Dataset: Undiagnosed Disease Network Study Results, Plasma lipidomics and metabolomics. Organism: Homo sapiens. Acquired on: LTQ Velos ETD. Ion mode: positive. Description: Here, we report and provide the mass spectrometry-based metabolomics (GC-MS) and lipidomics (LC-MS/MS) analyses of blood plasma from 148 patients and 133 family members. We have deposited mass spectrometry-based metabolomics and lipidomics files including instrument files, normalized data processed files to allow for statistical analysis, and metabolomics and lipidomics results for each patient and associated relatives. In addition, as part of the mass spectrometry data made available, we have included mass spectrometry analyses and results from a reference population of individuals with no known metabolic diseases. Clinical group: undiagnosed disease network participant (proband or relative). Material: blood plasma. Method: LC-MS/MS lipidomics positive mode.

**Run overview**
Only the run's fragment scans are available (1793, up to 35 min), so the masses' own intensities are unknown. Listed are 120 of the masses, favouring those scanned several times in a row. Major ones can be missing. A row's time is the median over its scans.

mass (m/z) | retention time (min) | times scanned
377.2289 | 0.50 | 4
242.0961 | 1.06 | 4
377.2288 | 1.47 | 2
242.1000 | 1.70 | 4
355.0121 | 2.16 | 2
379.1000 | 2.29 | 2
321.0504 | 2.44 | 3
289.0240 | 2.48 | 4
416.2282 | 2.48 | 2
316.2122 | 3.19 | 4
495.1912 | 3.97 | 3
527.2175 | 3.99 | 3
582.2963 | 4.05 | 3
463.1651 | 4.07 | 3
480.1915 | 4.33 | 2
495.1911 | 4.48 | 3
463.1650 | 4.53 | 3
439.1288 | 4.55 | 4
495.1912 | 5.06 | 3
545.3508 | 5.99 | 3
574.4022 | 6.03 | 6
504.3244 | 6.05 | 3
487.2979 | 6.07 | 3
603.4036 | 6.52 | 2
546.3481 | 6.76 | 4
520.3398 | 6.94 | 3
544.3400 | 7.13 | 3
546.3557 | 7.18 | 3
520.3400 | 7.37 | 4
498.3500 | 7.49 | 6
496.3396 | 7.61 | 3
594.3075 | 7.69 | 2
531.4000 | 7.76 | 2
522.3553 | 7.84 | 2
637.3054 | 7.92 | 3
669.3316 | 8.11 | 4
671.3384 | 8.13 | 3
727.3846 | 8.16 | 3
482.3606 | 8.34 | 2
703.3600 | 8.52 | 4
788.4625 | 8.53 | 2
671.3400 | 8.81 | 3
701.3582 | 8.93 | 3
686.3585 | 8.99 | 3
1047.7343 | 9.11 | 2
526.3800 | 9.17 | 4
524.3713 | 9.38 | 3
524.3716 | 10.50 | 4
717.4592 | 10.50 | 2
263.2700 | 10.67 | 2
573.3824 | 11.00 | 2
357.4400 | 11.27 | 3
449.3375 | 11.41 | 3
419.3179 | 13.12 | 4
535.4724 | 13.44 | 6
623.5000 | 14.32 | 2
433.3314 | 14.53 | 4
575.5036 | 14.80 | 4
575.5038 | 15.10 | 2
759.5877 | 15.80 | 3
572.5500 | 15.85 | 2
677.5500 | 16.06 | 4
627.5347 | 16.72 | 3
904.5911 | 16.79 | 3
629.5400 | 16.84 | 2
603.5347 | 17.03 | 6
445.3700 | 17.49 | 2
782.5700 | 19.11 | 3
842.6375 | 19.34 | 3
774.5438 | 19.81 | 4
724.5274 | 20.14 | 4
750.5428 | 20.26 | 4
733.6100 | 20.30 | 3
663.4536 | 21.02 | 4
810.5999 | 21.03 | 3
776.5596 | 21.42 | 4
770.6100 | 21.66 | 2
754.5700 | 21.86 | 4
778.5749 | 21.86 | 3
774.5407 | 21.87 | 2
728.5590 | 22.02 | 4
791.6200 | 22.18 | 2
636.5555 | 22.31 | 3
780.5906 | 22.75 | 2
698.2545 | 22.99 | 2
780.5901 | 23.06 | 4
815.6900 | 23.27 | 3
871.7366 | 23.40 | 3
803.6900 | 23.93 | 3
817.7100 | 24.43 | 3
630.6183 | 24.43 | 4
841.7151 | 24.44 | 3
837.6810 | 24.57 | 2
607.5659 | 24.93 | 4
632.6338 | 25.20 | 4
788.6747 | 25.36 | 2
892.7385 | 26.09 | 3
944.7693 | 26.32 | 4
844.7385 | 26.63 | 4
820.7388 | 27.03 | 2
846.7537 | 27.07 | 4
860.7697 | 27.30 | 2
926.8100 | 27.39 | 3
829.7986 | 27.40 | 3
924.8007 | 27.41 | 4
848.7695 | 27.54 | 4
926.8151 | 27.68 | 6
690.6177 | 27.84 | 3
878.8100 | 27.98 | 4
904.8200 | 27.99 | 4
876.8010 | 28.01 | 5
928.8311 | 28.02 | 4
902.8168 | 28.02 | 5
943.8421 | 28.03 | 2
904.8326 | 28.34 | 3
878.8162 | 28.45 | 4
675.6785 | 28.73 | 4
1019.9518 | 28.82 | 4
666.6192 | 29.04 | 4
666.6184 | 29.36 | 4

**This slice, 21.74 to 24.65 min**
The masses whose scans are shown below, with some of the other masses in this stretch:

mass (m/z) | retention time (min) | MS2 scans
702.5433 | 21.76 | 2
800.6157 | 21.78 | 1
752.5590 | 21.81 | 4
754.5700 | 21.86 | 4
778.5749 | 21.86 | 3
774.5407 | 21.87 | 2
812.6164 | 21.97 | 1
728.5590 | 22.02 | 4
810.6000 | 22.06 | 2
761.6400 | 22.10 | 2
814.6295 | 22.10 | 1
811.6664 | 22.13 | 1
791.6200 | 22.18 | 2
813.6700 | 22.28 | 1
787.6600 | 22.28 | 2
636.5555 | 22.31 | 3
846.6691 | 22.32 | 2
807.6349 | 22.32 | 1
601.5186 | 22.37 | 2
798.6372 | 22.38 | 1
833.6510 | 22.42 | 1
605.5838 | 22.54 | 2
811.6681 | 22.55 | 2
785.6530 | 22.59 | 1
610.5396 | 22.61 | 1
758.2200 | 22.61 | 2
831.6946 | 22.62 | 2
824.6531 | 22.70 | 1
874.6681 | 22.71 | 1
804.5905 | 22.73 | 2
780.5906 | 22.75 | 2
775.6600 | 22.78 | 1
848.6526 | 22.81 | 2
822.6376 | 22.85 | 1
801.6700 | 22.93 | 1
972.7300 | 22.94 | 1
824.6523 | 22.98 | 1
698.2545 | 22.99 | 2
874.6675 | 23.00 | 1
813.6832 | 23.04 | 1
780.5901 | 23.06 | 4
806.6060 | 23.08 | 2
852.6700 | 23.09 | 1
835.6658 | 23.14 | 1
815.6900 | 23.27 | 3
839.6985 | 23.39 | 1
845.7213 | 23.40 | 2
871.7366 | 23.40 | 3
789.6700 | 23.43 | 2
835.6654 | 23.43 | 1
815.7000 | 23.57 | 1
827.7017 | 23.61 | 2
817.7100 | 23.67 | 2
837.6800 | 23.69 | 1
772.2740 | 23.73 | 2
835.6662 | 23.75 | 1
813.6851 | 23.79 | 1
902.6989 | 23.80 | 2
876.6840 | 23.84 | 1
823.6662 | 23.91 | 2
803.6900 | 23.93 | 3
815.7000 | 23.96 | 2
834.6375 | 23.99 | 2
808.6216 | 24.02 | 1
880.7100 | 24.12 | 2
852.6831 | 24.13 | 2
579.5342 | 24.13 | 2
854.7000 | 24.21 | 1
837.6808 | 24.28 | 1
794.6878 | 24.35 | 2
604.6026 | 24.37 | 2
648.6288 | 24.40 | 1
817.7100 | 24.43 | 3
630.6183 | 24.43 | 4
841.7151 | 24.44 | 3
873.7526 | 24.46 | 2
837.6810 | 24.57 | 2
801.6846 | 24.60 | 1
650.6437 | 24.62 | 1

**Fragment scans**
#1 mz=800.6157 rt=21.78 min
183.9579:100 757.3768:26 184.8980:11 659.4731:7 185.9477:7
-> Composition C45H87NO8P+; not identified further. A better scan would help confirm this. Much of the strong signal is not assigned to this ion.

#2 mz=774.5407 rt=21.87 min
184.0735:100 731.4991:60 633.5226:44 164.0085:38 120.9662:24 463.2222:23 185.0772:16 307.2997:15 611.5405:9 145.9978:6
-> Ion formula probably C43H78NNaO7P+. A better scan would help confirm this. Estimated probability 0.76.
Fragment ions: 145.9978 C2H6NNaO3P+ | 164.0085 C2H8NNaO4P+ | 307.2997 C21H39O+ | 463.2222 C23H37NaO6P+ | 611.5405 C41H71O3+ (loss of C2H7NNaO4P) | 731.4991 C41H73NaO7P+ (loss of C2H5N)

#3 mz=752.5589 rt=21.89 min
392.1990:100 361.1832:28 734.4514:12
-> Ion formula probably C43H79NO7P+. Another ion of the same compound would help confirm this. Estimated probability 0.55.
Fragment ions: 392.1990 C21H31NO4P+

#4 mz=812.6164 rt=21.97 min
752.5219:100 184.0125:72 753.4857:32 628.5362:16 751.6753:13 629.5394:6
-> Composition C46H87NO8P+; not identified further. A better scan would help confirm this. Much of the strong signal is not assigned to this ion.

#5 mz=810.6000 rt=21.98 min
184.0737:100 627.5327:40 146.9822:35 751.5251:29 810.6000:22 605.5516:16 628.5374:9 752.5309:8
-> Composition C44H86NNaO8P+; not identified further. Estimated probability 0.95.
Fragment ions: 146.9822 C2H5NaO4P+ | 605.5516 C39H73O4+ | 751.5251 C41H77NaO8P+ (loss of C3H9N) | 810.6000 precursor

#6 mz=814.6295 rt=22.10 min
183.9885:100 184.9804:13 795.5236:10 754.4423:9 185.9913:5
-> Ion formula probably C46H89NO8P+. A better scan would help confirm this.

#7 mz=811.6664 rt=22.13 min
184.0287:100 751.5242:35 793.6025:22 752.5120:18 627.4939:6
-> Probably SM 42:3;O2, C47H91N2O6P, as [M+H]+. A better scan would help confirm this. Estimated probability 0.74.
Fragment ions: 184.0287 C8H9O3P+•

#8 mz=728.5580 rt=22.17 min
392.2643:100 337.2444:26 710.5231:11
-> Ion formula probably C41H79NO7P+. A better scan would help confirm this.

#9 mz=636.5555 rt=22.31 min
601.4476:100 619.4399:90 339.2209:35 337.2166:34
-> Ion formula probably C39H74NO5+. A better scan would help confirm this. Much of the strong signal is not assigned to this ion.

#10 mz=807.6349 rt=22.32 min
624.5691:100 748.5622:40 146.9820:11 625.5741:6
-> A weak lead: SM 40:2;O2, C45H89N2O6P, [M+Na]+. Estimated probability 0.51.
Fragment ions: 146.9820 C2H5NaO4P+ | 624.5691 C40H75NNaO2+ (loss of C5H14NO4P) | 748.5622 C42H80NNaO6P+ (loss of C3H9N)

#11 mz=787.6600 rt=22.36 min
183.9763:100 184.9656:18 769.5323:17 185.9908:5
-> Ion formula probably C45H90N2O6P+. What was isolated is the M+2 isotope of that ion.

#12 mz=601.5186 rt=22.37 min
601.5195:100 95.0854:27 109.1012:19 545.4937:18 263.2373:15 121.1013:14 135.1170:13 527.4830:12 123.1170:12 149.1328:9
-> Ion formula probably C39H69O4+. Estimated probability 0.85.
Fragment ions: 95.0854 C7H11+ | 109.1012 C8H13+ | 121.1013 C9H13+ | 123.1170 C9H15+ | 135.1170 C10H15+ | 149.1328 C11H17+ | 263.2373 C18H31O+ | 527.4830 C36H63O2+ (loss of C3H6O2) | 545.4937 C36H65O3+ (loss of C3H4O) | 601.5195 precursor

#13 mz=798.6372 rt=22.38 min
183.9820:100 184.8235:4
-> Composition C46H89NO7P+; not identified further. A better scan would help confirm this. Much of the strong signal is not assigned to this ion.

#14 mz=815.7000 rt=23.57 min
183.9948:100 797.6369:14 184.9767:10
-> Composition C47H96N2O6P+; not identified further.

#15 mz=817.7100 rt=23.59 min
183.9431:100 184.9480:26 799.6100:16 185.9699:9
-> Ion formula probably C47H96N2O6P+. What was isolated is the M+2 isotope of that ion.

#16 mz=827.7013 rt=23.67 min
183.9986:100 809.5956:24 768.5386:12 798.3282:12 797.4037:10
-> Ion formula probably C48H96N2O6P+. A better scan would help confirm this.

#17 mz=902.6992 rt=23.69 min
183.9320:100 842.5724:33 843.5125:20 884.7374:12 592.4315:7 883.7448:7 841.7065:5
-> Ion formula probably C54H97NO7P+. A better scan would help confirm this. Much of the strong signal is not assigned to this ion.

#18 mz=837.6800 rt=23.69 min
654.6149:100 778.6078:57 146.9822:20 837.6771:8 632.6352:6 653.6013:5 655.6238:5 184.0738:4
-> Probably SM 42:1;O2, C47H95N2O6P, as [M+Na]+. Estimated probability 0.87.
Fragment ions: 146.9822 C2H5NaO4P+ | 632.6352 C42H82NO2+ | 654.6149 C42H81NNaO2+ (loss of C5H14NO4P) | 778.6078 C44H86NNaO6P+ (loss of C3H9N) | 837.6771 precursor

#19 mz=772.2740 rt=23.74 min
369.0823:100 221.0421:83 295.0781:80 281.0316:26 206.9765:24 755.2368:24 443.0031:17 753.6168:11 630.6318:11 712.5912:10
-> Reads as siloxane background ion. A better scan would help confirm this. Estimated probability 0.93.

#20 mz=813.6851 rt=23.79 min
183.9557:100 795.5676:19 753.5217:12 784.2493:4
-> Ion formula probably C47H94N2O6P+. A better scan would help confirm this.

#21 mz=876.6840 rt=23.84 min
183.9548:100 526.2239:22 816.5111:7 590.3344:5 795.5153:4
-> Ion formula probably C52H95NO7P+. A better scan would help confirm this. Estimated probability 0.79.

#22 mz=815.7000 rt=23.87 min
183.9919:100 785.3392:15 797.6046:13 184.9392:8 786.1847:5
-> Probably SM 42:1;O2, C47H95N2O6P, as [M+H]+. Estimated probability 0.72.
Fragment ions: 183.9919 C7H5O4P+•

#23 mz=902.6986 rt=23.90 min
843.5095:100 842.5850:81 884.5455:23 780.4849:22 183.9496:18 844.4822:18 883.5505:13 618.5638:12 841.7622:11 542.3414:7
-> Ion formula probably C54H97NO7P+. A better scan would help confirm this. Much of the strong signal is not assigned to this ion.

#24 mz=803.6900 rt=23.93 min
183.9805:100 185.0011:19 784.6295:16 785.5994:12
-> Ion formula probably C46H94N2O6P+. What was isolated is the M+2 isotope of that ion.

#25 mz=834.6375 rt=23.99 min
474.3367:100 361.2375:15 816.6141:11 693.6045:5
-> Composition C49H89NO7P+; not identified further. A better scan would help confirm this.

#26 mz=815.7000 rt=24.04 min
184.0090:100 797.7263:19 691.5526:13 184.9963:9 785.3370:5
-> Ion formula probably C47H96N2O6P+.

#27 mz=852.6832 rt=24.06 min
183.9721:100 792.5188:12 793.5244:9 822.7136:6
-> Ion formula probably C50H95NO7P+. A better scan would help confirm this. Much of the strong signal is not assigned to this ion.

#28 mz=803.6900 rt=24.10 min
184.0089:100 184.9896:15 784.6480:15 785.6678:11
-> Ion formula probably C46H94N2O6P+. What was isolated is the M+2 isotope of that ion.

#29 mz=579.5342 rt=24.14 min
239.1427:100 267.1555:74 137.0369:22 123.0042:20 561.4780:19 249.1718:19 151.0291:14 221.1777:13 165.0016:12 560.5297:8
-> Composition C37H71O4+; not identified further. A better scan would help confirm this.

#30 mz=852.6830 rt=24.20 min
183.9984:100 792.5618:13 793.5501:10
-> Ion formula probably C50H95NO7P+. A better scan would help confirm this.

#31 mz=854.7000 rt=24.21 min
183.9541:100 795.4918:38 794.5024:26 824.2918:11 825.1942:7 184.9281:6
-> Ion formula probably C50H97NO7P+. A better scan would help confirm this.

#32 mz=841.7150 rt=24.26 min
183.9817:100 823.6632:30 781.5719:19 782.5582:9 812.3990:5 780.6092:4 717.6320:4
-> Ion formula probably C49H98N2O6P+. A better scan would help confirm this. Much of the strong signal is not assigned to this ion.

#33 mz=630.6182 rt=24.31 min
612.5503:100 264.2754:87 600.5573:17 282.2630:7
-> Ion formula probably C42H80NO2+. Much of the strong signal is not assigned to this ion.

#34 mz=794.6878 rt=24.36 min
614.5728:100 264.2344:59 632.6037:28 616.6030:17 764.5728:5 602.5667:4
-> Ion C48H92NO7+, likely [M+H-H2O]+ of C48H93NO8; structure open. Estimated probability 0.92. Class: Sphingolipids. A better scan would help confirm this.
Fragment ions: 614.5728 C37H76NO5+ (loss of C11H16O2) | 616.6030 C41H78NO2+ (loss of C7H14O5)

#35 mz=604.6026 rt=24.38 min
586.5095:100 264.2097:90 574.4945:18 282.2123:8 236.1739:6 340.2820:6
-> Ion formula probably C40H78NO2+. A better scan would help confirm this. Much of the strong signal is not assigned to this ion.

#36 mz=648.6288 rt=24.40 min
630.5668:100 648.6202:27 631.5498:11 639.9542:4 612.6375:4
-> Composition C42H82NO3+; not identified further. A better scan would help confirm this. Much of the strong signal is not assigned to this ion.

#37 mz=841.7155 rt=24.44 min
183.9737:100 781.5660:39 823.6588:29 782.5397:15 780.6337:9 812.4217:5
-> Ion formula probably C49H98N2O6P+. A better scan would help confirm this.

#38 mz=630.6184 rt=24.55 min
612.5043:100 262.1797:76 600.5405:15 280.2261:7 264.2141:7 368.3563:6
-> Composition C42H80NO2+; not identified further. A better scan would help confirm this. Much of the strong signal is not assigned to this ion.

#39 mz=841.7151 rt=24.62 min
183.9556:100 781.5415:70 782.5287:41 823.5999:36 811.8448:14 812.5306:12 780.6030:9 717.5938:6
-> Ion formula probably C49H98N2O6P+. A better scan would help confirm this. Much of the strong signal is not assigned to this ion.

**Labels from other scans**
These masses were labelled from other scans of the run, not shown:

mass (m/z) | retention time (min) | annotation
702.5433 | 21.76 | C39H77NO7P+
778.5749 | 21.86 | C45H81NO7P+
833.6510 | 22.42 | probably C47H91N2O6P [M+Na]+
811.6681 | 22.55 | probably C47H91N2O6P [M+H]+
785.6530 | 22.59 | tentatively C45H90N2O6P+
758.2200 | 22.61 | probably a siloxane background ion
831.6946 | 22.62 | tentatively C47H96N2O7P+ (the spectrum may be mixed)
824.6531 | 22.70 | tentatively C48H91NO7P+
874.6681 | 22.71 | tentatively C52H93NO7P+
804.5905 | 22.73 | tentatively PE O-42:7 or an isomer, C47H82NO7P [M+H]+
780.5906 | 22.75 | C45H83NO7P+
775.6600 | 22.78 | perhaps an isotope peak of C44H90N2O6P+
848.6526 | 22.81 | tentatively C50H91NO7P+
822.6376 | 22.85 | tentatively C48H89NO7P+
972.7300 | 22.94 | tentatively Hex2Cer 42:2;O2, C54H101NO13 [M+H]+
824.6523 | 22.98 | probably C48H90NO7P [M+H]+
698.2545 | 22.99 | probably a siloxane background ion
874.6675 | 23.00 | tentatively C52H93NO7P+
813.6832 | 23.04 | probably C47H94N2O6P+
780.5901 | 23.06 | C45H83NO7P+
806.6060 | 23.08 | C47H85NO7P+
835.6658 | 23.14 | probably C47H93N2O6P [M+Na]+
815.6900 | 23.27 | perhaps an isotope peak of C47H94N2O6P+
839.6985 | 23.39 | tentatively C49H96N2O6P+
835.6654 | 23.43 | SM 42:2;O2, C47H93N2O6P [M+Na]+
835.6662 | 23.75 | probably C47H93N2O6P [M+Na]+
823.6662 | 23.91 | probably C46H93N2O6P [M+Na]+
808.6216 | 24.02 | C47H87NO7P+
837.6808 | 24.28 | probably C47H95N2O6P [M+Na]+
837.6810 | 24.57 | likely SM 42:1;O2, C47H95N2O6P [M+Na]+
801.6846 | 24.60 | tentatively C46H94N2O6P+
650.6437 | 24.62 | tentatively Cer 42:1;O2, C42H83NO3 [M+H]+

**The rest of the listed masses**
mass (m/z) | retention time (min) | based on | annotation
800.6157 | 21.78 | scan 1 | probably C45H87NO8P+ (the spectrum may be mixed)
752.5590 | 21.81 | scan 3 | tentatively C43H79NO7P+
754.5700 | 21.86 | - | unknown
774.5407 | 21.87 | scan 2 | tentatively C43H78NNaO7P+
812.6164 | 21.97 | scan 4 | probably C46H87NO8P+ (the spectrum may be mixed)
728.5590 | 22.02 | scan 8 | tentatively C41H79NO7P+
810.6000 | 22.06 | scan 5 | C44H86NNaO8P+
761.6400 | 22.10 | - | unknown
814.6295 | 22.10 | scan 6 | tentatively C46H89NO8P+
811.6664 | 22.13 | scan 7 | likely SM 42:3;O2, C47H91N2O6P [M+H]+
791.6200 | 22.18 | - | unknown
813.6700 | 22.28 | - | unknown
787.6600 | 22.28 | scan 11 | perhaps an isotope peak of C45H90N2O6P+
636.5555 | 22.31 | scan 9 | tentatively C39H74NO5+ (the spectrum may be mixed)
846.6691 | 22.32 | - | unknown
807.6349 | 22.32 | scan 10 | tentatively SM 40:2;O2, C45H89N2O6P [M+Na]+
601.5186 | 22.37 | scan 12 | tentatively C39H69O4+
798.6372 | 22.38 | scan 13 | probably C46H89NO7P+ (the spectrum may be mixed)
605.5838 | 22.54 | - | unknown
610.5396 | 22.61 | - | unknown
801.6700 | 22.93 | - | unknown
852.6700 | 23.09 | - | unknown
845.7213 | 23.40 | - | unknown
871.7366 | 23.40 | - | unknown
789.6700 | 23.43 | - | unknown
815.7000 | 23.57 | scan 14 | probably C47H96N2O6P+
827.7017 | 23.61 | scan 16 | tentatively C48H96N2O6P+
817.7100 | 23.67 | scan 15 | perhaps an isotope peak of C47H96N2O6P+
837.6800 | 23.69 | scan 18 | likely SM 42:1;O2, C47H95N2O6P [M+Na]+
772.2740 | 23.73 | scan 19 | probably a siloxane background ion
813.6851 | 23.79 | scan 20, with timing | probably [M+H]+ of the molecule that gives 835.6662 (C47H93N2O6P)
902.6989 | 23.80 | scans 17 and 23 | tentatively C54H97NO7P+ (the spectrum may be mixed)
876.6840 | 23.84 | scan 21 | tentatively C52H95NO7P+
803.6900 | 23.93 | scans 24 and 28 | perhaps an isotope peak of C46H94N2O6P+
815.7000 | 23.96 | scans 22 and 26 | likely SM 42:1;O2, C47H95N2O6P [M+H]+
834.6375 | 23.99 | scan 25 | probably C49H89NO7P+
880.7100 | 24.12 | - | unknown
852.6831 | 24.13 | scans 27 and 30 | tentatively C50H95NO7P+ (the spectrum may be mixed)
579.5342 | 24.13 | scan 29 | probably C37H71O4+
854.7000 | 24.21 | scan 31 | tentatively C50H97NO7P+
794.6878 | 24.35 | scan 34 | probably C48H93NO8 [M+H-H2O]+
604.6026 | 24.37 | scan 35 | tentatively C40H78NO2+ (the spectrum may be mixed)
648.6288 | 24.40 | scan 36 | probably C42H82NO3+ (the spectrum may be mixed)
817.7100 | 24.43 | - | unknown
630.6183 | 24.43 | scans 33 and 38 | tentatively C42H80NO2+ (the spectrum may be mixed)
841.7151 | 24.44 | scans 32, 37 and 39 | tentatively C49H98N2O6P+ (the spectrum may be mixed)
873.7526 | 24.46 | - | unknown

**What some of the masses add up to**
- At 23.75 min, 2 masses probably come from one molecule, C47H93N2O6P: 835.6662 [M+Na]+ and 813.6851 [M+H]+.